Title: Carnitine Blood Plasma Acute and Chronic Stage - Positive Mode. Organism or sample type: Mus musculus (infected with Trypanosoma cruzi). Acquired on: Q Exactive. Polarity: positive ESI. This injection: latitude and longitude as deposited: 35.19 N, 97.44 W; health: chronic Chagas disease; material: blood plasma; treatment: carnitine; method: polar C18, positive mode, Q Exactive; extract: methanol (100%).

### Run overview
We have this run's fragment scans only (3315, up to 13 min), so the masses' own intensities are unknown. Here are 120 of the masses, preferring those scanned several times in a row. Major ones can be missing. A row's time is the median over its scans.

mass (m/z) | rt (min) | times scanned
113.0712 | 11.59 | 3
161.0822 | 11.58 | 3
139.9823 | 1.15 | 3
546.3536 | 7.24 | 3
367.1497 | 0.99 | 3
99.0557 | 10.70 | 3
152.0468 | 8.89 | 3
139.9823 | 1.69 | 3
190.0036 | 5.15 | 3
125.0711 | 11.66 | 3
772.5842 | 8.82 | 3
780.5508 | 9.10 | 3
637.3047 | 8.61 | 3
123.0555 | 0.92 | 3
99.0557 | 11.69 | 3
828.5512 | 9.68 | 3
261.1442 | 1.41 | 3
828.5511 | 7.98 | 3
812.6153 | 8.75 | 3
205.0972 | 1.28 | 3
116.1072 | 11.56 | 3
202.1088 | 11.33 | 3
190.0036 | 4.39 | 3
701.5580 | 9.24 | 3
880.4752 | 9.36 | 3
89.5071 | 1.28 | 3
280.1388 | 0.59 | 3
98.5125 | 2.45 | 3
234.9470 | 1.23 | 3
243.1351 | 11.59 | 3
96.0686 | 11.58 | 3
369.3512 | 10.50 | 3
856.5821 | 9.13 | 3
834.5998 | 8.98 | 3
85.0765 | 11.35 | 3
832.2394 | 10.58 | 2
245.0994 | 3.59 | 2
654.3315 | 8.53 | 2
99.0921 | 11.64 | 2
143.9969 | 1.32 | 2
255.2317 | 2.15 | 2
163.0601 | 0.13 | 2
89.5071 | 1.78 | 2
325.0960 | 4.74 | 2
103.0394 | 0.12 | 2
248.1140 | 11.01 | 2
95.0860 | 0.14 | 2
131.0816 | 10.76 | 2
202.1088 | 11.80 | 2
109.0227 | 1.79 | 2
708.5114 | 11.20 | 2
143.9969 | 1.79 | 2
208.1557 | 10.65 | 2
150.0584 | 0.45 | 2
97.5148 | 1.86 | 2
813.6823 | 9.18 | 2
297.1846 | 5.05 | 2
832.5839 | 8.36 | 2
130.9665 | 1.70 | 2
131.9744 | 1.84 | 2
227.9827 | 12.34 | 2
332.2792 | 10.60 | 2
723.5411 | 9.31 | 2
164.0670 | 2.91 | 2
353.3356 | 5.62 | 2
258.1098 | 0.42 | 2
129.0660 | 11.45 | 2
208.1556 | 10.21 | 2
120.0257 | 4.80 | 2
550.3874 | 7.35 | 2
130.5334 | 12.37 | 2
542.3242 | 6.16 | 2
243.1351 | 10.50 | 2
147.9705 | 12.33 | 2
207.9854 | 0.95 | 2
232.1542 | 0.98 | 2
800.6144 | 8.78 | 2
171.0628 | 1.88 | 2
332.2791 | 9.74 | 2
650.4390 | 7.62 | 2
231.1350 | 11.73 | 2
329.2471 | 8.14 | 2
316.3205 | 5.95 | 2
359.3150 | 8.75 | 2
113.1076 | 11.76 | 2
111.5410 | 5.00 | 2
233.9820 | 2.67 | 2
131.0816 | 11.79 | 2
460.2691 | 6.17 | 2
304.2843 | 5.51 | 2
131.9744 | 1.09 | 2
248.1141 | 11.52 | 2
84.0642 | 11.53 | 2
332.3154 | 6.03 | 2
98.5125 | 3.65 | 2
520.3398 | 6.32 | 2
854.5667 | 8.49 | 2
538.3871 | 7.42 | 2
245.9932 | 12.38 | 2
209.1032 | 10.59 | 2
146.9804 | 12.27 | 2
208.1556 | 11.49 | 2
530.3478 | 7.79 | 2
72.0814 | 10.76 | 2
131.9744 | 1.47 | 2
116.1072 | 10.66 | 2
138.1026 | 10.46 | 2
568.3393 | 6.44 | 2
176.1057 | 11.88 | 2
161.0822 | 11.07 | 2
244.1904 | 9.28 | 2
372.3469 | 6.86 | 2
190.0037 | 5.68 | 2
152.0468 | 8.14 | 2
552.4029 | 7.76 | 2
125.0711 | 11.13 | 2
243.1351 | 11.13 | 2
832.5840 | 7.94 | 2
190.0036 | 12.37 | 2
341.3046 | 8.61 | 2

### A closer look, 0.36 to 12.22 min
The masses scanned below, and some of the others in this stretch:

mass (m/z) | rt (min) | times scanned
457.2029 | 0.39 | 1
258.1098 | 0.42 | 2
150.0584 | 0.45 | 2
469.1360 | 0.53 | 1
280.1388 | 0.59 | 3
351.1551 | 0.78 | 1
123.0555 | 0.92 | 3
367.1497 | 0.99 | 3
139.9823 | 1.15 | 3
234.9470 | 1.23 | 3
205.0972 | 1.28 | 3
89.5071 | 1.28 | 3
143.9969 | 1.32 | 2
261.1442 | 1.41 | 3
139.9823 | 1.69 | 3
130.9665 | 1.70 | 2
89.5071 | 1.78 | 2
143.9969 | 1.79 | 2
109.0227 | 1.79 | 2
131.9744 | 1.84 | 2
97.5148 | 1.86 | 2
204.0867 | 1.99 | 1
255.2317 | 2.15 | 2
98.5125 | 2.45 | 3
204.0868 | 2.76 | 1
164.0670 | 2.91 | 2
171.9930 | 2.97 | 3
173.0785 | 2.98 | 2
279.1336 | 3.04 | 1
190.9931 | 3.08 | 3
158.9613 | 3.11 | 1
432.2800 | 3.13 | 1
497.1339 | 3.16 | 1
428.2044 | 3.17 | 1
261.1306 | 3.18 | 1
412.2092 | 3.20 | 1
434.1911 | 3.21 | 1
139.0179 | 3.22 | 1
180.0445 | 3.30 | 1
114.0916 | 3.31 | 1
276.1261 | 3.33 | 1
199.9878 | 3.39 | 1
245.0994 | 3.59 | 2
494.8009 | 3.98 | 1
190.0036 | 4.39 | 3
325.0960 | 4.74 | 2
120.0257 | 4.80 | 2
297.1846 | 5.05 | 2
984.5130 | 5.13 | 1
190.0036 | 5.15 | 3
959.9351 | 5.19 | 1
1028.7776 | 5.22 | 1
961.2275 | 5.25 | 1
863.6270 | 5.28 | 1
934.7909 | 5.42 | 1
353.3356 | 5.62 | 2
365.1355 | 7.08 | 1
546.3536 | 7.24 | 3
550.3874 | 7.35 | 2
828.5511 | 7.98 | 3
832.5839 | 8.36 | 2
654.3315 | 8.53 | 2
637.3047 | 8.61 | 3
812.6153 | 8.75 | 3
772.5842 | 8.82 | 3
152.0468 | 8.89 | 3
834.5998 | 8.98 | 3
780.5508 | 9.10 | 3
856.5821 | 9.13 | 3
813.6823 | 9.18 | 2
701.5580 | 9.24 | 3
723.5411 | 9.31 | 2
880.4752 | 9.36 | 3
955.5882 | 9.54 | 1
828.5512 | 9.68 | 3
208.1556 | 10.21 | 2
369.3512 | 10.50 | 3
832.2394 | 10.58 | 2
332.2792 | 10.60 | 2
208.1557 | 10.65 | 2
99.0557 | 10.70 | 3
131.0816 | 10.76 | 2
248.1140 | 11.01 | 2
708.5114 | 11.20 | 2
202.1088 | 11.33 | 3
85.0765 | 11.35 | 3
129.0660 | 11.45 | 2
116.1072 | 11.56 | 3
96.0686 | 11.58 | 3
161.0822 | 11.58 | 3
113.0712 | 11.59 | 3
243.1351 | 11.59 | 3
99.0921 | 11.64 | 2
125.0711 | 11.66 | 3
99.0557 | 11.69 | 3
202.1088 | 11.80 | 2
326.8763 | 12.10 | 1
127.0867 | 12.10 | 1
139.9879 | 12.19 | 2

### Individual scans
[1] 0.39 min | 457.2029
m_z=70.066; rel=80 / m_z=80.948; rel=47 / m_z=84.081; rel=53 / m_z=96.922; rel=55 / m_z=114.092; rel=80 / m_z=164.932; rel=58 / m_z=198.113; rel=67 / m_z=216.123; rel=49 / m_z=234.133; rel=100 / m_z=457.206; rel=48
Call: Fragments with one fitting formula: 114.092 C6H12NO+, 84.081 C5H10N+, 70.066 C4H8N+. Possible markers: 84.081 (lysine or pipecolate immonium), 70.066 (proline immonium). No confident formula. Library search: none.

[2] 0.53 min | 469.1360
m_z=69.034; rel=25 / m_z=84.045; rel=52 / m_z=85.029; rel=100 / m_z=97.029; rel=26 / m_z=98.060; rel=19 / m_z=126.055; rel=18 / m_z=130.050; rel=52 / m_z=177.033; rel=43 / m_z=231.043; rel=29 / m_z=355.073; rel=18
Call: Fragments with one fitting formula: 130.050 C5H8NO3+, 98.060 C5H8NO+, 97.029 C5H5O2+, 85.029 C4H5O2+, 84.045 C4H6NO+, 69.034 C4H5O+. Possible markers: 84.045 (glutamate or glutamine fragment). No confident formula. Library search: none.

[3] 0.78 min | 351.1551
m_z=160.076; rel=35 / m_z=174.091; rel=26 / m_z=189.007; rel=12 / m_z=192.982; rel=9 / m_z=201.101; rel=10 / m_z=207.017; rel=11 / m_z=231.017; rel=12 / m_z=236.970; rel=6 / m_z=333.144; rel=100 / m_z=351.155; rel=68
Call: Tentative composition C17H23N2O6+. (p = 0.56).
Assigned peaks: m/z 351.155 precursor; m/z 333.144 C17H21N2O5+ (H2O lost); m/z 207.017 C9H5NO5+•; m/z 174.091 C11H12NO+; m/z 160.076 C10H10NO+

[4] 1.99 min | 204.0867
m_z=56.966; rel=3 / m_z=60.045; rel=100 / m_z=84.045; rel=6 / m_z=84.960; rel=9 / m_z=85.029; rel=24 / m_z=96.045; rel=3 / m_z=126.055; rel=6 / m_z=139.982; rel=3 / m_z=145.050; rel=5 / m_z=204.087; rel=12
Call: Composition C8H14NO5+; not identified further. This scan alone may not settle the call. (p = 0.97).
Chance of each structure: N-Acetyl-glucopyranosylamine, CC(=O)NC1OC(CO)C(O)C(O)C1O as [M+H-H2O]+, p=7%; CC1=NC2C(O1)OC(CO)C(O)C2O as [M+H]+, p=3%; CC(=O)NC1C2OCC(O2)C(O)C1O as [M+H]+, p=3%; none of these, p=87%
Assigned peaks: m/z 204.087 precursor; m/z 145.050 C6H9O4+ (C2H5NO lost); m/z 126.055 C6H8NO2+ (C2H6O3 lost); m/z 85.029 C4H5O2+; m/z 84.045 C4H6NO+; m/z 60.045 C2H6NO+

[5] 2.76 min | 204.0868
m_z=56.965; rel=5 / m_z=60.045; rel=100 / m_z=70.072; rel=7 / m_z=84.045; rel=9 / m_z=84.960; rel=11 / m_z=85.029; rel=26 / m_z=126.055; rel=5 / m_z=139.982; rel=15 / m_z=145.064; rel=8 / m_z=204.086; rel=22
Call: Tentative composition C8H14NO5+. The call may need more than this one scan. (p = 0.84).
Assigned peaks: m/z 204.086 precursor; m/z 126.055 C6H8NO2+ (C2H6O3 lost); m/z 85.029 C4H5O2+; m/z 84.045 C4H6NO+; m/z 60.045 C2H6NO+

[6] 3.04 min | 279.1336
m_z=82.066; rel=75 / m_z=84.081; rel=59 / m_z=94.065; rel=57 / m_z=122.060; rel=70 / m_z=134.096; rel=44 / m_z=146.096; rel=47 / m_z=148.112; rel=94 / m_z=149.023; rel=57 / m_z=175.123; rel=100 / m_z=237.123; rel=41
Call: Tentative composition C14H19N2O4+. (p = 0.52).
Assigned peaks: m/z 237.123 C12H17N2O3+ (C2H2O lost); m/z 175.123 C11H15N2+; m/z 149.023 C8H5O3+; m/z 148.112 C10H14N+; m/z 146.096 C10H12N+; m/z 134.096 C9H12N+; m/z 122.060 C7H8NO+; m/z 94.065 C6H8N+; m/z 84.081 C5H10N+; m/z 82.066 C5H8N+

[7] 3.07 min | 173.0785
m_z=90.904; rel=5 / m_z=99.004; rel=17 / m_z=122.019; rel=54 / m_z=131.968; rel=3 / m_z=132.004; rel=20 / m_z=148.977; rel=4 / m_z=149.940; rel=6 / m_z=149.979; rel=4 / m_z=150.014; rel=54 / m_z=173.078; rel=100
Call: Composition C6H14NaO4+; not identified further. Another ion of the same compound would help confirm this. Some main peaks are unassigned, so the spectrum may be mixed.

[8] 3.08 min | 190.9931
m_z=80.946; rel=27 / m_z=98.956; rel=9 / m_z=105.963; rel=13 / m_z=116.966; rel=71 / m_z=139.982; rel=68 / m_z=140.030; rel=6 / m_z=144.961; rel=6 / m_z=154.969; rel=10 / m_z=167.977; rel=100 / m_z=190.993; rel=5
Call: Likely inorganic or metal-containing ion. (p = 0.80)

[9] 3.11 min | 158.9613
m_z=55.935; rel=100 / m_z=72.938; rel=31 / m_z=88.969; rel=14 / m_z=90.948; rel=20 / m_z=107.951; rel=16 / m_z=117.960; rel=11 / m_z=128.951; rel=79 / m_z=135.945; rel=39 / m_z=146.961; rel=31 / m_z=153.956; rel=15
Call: Likely salt cluster ion. (p = 0.80)

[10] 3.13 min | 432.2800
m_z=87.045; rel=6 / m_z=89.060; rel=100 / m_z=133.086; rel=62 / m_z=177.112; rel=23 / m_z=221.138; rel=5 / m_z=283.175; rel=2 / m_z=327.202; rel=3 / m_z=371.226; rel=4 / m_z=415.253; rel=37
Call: [M+NH4]+ of C18H38O10, probably Nonaethylene glycol, OCCOCCOCCOCCOCCOCCOCCOCCOCCO. (p = 0.88).
Chance of each structure for C18H38O10 [M+NH4]+: Nonaethylene glycol, OCCOCCOCCOCCOCCOCCOCCOCCOCCO, p=88%; none of these, p=12%
Assigned peaks: m/z 415.253 C18H39O10+ (NH3 lost); m/z 221.138 C10H21O5+; m/z 177.112 C8H17O4+; m/z 133.086 C6H13O3+; m/z 89.060 C4H9O2+; m/z 87.045 C4H7O2+

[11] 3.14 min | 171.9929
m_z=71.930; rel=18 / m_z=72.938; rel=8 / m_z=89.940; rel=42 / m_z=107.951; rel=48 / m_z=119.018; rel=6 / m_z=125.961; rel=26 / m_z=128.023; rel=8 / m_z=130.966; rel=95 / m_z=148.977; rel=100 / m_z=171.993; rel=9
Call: Likely inorganic or metal-containing ion. (p = 0.80)

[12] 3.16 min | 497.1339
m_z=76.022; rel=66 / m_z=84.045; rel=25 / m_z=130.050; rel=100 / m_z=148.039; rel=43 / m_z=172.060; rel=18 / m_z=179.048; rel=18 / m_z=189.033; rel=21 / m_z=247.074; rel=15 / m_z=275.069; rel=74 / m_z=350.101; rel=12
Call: C20H25N4O9S+; most likely C20H24N4O9S as [M+H]+. No structure assigned. (p = 0.81).
Assigned peaks: m/z 350.101 C12H20N3O7S+; m/z 275.069 C10H15N2O5S+; m/z 179.048 C5H11N2O3S+; m/z 172.060 C7H10NO4+; m/z 148.039 C8H6NO2+; m/z 130.050 C5H8NO3+; m/z 84.045 C4H6NO+; m/z 76.022 C2H6NS+

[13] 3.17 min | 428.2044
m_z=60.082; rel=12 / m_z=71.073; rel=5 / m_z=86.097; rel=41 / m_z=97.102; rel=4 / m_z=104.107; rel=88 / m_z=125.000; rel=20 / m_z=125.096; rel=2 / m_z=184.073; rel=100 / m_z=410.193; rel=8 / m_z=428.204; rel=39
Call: Likely the lipid LPC 9:1;O2 (C17H34NO9P, [M+H]+). (p = 0.78).
Assigned peaks: m/z 428.204 precursor; m/z 410.193 C17H33NO8P+ (H2O lost); m/z 184.073 C5H15NO4P+; m/z 125.000 C2H6O4P+; m/z 104.107 C5H14NO+; m/z 97.102 C7H13+; m/z 86.097 C5H12N+; m/z 60.082 C3H10N+

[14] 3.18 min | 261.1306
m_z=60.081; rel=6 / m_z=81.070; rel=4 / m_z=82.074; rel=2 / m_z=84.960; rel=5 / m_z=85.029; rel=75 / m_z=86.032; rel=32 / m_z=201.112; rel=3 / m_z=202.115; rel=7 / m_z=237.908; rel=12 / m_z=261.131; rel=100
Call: [M+Na]+ of C10H22O6, probably pentaethylene glycol, OCCOCCOCCOCCOCCO. Another ion of the same compound would help confirm this. (p = 0.76).
Assigned peaks: m/z 261.131 precursor; m/z 201.112 C10H17O4+; m/z 85.029 C4H5O2+; m/z 81.070 C6H9+

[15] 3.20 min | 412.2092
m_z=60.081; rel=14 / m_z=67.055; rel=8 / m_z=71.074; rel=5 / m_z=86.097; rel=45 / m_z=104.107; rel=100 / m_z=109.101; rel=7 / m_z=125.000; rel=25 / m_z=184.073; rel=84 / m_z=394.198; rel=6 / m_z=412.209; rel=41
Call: Tentatively the lipid LPC 9:1;O (C17H34NO8P, [M+H]+). (p = 0.76).
Assigned peaks: m/z 412.209 precursor; m/z 394.198 C17H33NO7P+ (H2O lost); m/z 184.073 C5H15NO4P+; m/z 125.000 C2H6O4P+; m/z 109.101 C8H13+; m/z 104.107 C5H14NO+; m/z 86.097 C5H12N+; m/z 67.055 C5H7+; m/z 60.081 C3H10N+

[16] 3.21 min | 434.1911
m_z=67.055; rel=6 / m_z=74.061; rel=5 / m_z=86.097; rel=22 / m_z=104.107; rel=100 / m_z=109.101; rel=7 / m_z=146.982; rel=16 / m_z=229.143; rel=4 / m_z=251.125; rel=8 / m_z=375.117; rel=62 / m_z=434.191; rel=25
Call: Comes out with scan 15, and the two masses fit one molecule, C17H34NO8P, as [M+H]+ there and [M+Na]+ here. Tentatively the lipid LPC 9:1;O (C17H34NO8P, [M+Na]+). (p = 0.51).
Assigned peaks: m/z 434.191 precursor; m/z 375.117 C14H25NaO8P+ (C3H9N lost); m/z 251.125 C12H20NaO4+; m/z 229.143 C12H21O4+; m/z 146.982 C2H5NaO4P+; m/z 109.101 C8H13+; m/z 104.107 C5H14NO+; m/z 86.097 C5H12N+; m/z 74.061 C3H8NO+; m/z 67.055 C5H7+

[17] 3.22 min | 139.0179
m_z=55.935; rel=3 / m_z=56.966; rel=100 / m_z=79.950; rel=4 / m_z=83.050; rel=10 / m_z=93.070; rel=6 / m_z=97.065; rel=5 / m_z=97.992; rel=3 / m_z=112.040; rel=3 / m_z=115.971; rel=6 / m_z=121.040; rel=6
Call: Likely calcium adduct ion: CaC4H7N2O+. This scan alone may not settle the call. (p = 0.90)

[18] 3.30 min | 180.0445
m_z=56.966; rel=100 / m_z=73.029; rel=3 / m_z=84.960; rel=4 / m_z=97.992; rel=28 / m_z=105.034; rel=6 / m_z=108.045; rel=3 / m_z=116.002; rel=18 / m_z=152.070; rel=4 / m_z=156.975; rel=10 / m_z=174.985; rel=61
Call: Likely calcium adduct ion: CaC6H10N3O+. (p = 0.59)

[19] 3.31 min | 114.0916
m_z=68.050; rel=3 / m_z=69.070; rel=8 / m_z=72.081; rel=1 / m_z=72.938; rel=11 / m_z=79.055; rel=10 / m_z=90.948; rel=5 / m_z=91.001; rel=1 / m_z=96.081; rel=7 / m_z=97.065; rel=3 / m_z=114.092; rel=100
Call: Tentatively Caprolactam, OC1=NCCCCC1 (C6H11NO, [M+H]+). (p = 0.67).
Chance of each structure: Caprolactam, OC1=NCCCCC1 as [M+H]+, p=67%; Aminocaproic acid, NCCCCCC(=O)O as [M+H-H2O]+, p=4%; none of these, p=29%
Assigned peaks: m/z 114.092 precursor; m/z 97.065 C6H9O+ (NH3 lost); m/z 96.081 C6H10N+ (H2O lost); m/z 79.055 C6H7+ (H2O + NH3 lost); m/z 72.081 C4H10N+ (C2H2O lost); m/z 69.070 C5H9+ (CH3NO lost); m/z 68.050 C4H6N+ (C2H6O lost)

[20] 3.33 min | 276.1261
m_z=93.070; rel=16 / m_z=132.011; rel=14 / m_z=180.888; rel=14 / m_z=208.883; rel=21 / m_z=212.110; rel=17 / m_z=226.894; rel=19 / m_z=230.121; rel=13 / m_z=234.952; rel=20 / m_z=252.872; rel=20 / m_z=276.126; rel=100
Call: Tentative composition C12H22NO4S+. (p = 0.80).
Assigned peaks: m/z 276.126 precursor; m/z 230.121 C11H20NO2S+ (CH2O2 lost); m/z 212.110 C11H18NOS+ (CH2O2 + H2O lost); m/z 132.011 C4H6NO2S+; m/z 93.070 C7H9+

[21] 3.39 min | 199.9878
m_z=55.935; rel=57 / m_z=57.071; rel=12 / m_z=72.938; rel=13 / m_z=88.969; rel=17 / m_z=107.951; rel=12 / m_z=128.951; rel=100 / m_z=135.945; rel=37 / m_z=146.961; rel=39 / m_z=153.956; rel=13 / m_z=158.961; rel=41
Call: Likely inorganic or metal-containing ion. (p = 0.80)

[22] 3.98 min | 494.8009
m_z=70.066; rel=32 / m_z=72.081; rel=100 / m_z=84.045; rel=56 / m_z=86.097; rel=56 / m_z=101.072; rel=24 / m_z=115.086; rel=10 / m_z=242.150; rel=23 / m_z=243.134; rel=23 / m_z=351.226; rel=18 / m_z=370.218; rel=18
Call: Fragments with one fitting formula: 115.086 C5H11N2O+, 101.072 C4H9N2O+, 86.097 C5H12N+, 84.045 C4H6NO+, 72.081 C4H10N+, 70.066 C4H8N+. Possible markers: 86.097 (leucine or isoleucine immonium), 84.045 (glutamate or glutamine fragment), 70.066 (proline immonium). No confident formula. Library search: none.

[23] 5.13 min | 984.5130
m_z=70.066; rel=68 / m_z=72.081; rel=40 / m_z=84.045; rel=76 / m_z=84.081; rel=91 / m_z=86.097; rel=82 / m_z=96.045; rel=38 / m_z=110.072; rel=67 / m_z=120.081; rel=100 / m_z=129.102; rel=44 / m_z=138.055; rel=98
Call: Fragments with one fitting formula: 120.081 C8H10N+, 110.072 C5H8N3+, 96.045 C5H6NO+, 86.097 C5H12N+, 84.081 C5H10N+, 84.045 C4H6NO+, 72.081 C4H10N+, 70.066 C4H8N+. Possible markers: 120.081 (phenylalanine immonium), 110.072 (histidine immonium), 86.097 (leucine or isoleucine immonium). No confident formula. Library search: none.

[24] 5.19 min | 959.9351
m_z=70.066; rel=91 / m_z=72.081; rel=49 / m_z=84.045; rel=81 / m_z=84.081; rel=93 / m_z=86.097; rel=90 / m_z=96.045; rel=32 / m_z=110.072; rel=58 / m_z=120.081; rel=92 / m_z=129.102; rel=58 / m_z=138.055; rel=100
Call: Fragments with one fitting formula: 120.081 C8H10N+, 110.072 C5H8N3+, 96.045 C5H6NO+, 86.097 C5H12N+, 84.081 C5H10N+, 84.045 C4H6NO+, 72.081 C4H10N+, 70.066 C4H8N+. Possible markers: 120.081 (phenylalanine immonium), 110.072 (histidine immonium), 86.097 (leucine or isoleucine immonium). No confident formula. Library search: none.

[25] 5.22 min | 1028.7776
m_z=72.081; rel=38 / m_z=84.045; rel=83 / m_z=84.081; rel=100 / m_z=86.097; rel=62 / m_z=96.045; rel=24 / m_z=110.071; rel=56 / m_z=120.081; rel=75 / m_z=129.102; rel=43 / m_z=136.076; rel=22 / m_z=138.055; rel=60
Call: Fragments with one fitting formula: 120.081 C8H10N+, 110.071 C5H8N3+, 96.045 C5H6NO+, 86.097 C5H12N+, 84.081 C5H10N+, 84.045 C4H6NO+, 72.081 C4H10N+. Possible markers: 120.081 (phenylalanine immonium), 110.071 (histidine immonium), 86.097 (leucine or isoleucine immonium). No confident formula. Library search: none.

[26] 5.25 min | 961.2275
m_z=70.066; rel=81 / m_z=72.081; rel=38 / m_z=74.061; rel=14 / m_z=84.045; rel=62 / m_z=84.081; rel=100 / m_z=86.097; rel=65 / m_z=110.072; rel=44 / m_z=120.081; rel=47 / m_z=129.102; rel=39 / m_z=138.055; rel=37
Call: Fragments with one fitting formula: 120.081 C8H10N+, 110.072 C5H8N3+, 86.097 C5H12N+, 84.081 C5H10N+, 84.045 C4H6NO+, 74.061 C3H8NO+, 72.081 C4H10N+, 70.066 C4H8N+. Possible markers: 120.081 (phenylalanine immonium), 110.072 (histidine immonium), 86.097 (leucine or isoleucine immonium). No confident formula. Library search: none.

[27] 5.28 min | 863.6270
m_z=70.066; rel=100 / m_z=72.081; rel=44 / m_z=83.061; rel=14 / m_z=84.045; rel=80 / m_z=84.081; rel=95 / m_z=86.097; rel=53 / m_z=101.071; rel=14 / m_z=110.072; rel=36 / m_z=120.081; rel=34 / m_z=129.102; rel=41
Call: Fragments with one fitting formula: 120.081 C8H10N+, 110.072 C5H8N3+, 101.071 C4H9N2O+, 86.097 C5H12N+, 84.081 C5H10N+, 84.045 C4H6NO+, 83.061 C4H7N2+, 72.081 C4H10N+, 70.066 C4H8N+. Possible markers: 120.081 (phenylalanine immonium), 110.072 (histidine immonium), 86.097 (leucine or isoleucine immonium). No confident formula. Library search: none.

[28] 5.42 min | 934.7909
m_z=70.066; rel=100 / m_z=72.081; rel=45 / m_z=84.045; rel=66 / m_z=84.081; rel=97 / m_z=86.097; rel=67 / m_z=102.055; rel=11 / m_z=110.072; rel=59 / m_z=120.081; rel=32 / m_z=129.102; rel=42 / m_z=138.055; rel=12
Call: Fragments with one fitting formula: 120.081 C8H10N+, 110.072 C5H8N3+, 102.055 C4H8NO2+, 86.097 C5H12N+, 84.081 C5H10N+, 84.045 C4H6NO+, 72.081 C4H10N+, 70.066 C4H8N+. Possible markers: 120.081 (phenylalanine immonium), 110.072 (histidine immonium), 84.081 (lysine or pipecolate immonium). No confident formula. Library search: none.

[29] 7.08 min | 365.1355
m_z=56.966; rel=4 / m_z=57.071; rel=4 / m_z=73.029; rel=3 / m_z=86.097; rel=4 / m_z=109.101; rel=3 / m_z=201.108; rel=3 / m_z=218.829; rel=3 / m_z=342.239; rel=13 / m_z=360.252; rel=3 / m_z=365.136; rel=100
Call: Fragments with one fitting formula: 109.101 C8H13+, 86.097 C5H12N+, 73.029 C3H5O2+, 57.071 C4H9+. Possible markers: 86.097 (leucine or isoleucine immonium). No confident formula. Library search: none.

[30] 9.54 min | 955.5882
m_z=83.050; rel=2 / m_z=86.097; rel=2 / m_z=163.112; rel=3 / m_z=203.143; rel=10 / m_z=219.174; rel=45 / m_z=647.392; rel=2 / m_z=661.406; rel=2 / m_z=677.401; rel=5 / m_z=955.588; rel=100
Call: Fragments with one fitting formula: 163.112 C11H15O+, 83.050 C5H7O+. No confident formula. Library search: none.

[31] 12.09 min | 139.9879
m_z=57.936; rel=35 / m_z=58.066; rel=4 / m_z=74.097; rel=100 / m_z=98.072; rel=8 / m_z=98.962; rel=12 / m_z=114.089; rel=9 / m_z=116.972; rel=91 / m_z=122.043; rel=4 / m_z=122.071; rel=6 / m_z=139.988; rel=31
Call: Likely inorganic or metal-containing ion. This scan alone may not settle the call. (p = 0.78)

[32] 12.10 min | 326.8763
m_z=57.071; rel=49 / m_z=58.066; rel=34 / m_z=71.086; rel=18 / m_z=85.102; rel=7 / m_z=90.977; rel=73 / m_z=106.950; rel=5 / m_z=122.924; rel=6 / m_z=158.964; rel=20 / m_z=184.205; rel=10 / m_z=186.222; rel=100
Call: Likely salt cluster ion: C2H6O6Cl2Na4K+. This scan alone may not settle the call. (p = 0.93)

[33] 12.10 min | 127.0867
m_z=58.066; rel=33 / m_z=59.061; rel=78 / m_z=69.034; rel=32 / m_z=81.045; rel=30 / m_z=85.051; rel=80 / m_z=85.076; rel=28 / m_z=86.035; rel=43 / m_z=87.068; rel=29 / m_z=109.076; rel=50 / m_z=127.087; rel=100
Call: Composition C6H11N2O+; not identified further. (p = 0.94).
Assigned peaks: m/z 127.087 precursor; m/z 109.076 C6H9N2+ (H2O lost); m/z 85.076 C4H9N2+ (C2H2O lost); m/z 81.045 C4H5N2+ (C2H6O lost); m/z 69.034 C4H5O+ (C2H6N2 lost); m/z 59.061 C2H7N2+ (C4H4O lost); m/z 58.066 C3H8N+ (C3H3NO lost)

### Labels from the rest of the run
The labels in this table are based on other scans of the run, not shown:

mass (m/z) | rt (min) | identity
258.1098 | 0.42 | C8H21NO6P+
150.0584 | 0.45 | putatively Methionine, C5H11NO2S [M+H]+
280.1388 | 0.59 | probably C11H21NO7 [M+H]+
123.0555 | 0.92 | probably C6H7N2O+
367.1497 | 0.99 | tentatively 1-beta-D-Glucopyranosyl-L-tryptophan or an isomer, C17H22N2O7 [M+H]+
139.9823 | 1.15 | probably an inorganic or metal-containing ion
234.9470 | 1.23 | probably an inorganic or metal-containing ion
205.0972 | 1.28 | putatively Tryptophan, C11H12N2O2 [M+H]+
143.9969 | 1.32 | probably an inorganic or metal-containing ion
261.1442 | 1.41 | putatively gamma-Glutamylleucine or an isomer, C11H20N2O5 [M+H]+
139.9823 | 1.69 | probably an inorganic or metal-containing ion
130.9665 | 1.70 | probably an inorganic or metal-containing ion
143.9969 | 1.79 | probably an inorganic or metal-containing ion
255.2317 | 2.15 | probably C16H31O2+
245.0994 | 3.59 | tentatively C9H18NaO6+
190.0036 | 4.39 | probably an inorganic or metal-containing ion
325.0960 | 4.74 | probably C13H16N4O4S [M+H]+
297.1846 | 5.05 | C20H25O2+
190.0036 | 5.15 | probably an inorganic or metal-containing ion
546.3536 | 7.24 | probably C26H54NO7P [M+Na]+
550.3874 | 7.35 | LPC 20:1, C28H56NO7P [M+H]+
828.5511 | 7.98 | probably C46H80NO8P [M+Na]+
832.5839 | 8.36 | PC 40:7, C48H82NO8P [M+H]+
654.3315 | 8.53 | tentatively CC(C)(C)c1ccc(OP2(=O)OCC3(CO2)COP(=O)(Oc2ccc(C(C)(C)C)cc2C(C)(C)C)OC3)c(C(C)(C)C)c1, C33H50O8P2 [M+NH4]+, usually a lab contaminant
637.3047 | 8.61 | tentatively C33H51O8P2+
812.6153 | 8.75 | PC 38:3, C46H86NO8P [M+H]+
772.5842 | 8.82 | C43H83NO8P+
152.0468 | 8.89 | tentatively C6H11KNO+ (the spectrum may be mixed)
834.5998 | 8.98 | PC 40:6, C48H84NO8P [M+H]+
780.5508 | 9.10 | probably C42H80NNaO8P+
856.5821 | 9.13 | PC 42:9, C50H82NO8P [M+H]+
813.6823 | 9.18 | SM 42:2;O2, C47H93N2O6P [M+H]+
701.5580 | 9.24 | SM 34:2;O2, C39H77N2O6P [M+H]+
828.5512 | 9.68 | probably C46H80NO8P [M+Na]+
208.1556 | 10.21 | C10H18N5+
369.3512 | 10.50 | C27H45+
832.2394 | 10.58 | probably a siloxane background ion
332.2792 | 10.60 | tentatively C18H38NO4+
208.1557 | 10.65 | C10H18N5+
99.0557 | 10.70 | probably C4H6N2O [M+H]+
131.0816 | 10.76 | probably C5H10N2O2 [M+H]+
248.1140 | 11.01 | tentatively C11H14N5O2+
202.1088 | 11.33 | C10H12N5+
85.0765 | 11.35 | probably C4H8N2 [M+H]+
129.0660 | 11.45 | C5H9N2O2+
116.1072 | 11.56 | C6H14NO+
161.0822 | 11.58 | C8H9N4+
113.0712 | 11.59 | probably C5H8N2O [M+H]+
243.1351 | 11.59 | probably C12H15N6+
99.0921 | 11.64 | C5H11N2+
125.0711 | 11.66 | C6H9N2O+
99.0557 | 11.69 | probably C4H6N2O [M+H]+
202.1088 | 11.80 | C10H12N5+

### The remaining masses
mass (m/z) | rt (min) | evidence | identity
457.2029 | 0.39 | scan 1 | unknown
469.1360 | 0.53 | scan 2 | unknown
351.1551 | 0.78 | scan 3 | tentatively C17H23N2O6+
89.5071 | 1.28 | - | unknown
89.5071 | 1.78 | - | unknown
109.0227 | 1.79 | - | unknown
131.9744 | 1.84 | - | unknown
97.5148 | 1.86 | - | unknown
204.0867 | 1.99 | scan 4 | probably C8H14NO5+
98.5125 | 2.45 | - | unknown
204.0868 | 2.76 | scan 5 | tentatively C8H14NO5+
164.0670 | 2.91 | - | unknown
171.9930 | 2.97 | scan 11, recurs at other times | probably an inorganic or metal-containing ion (perhaps background, or a peak's tail)
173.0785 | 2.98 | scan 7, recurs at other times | probably C6H14NaO4+ (the spectrum may be mixed) (perhaps background, or a peak's tail)
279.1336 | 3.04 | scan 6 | tentatively C14H19N2O4+
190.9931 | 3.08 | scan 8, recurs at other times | probably an inorganic or metal-containing ion (perhaps background, or a peak's tail)
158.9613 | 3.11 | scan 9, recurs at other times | probably a salt cluster ion (perhaps background, or a peak's tail)
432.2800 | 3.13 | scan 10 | likely Nonaethylene glycol, C18H38O10 [M+NH4]+, usually a lab contaminant
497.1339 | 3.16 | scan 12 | probably C20H24N4O9S [M+H]+
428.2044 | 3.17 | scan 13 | likely LPC 9:1;O2, C17H34NO9P [M+H]+
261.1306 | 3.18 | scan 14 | likely pentaethylene glycol, C10H22O6 [M+Na]+, usually a lab contaminant
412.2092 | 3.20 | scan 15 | tentatively LPC 9:1;O, C17H34NO8P [M+H]+
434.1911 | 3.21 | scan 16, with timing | probably [M+Na]+ of the molecule that gives 412.2092 (tentatively LPC 9:1;O)
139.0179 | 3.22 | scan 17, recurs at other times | probably a calcium adduct ion (perhaps background, or a peak's tail)
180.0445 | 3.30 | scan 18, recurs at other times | probably a calcium adduct ion (perhaps background, or a peak's tail)
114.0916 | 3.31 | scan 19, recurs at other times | tentatively Caprolactam, C6H11NO [M+H]+, usually a lab contaminant (perhaps background, or a peak's tail)
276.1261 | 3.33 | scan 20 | tentatively C12H22NO4S+
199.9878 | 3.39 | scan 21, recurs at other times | probably an inorganic or metal-containing ion (perhaps background, or a peak's tail)
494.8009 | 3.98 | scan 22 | unknown
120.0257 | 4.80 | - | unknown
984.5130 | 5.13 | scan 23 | unknown
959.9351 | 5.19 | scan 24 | unknown
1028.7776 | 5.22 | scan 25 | unknown
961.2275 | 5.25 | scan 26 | unknown
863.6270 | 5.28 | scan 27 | unknown
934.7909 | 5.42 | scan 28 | unknown
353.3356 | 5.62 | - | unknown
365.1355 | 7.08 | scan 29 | unknown
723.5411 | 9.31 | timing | probably [M+Na]+ of the molecule that gives 701.5580 (SM 34:2;O2)
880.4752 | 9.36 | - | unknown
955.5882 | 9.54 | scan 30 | unknown
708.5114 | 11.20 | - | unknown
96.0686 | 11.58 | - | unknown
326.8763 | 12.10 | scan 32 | probably a salt cluster ion
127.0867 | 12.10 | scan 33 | C6H11N2O+
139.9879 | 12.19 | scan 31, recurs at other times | probably an inorganic or metal-containing ion (perhaps background, or a peak's tail)

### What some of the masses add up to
- At 3.20 min, 2 masses probably come from one molecule, tentatively LPC 9:1;O (C17H34NO8P): 412.2092 [M+H]+ and 434.1911 [M+Na]+.
- At 9.24 min, 2 masses probably come from one molecule, SM 34:2;O2 (C39H77N2O6P): 701.5580 [M+H]+ and 723.5411 [M+Na]+.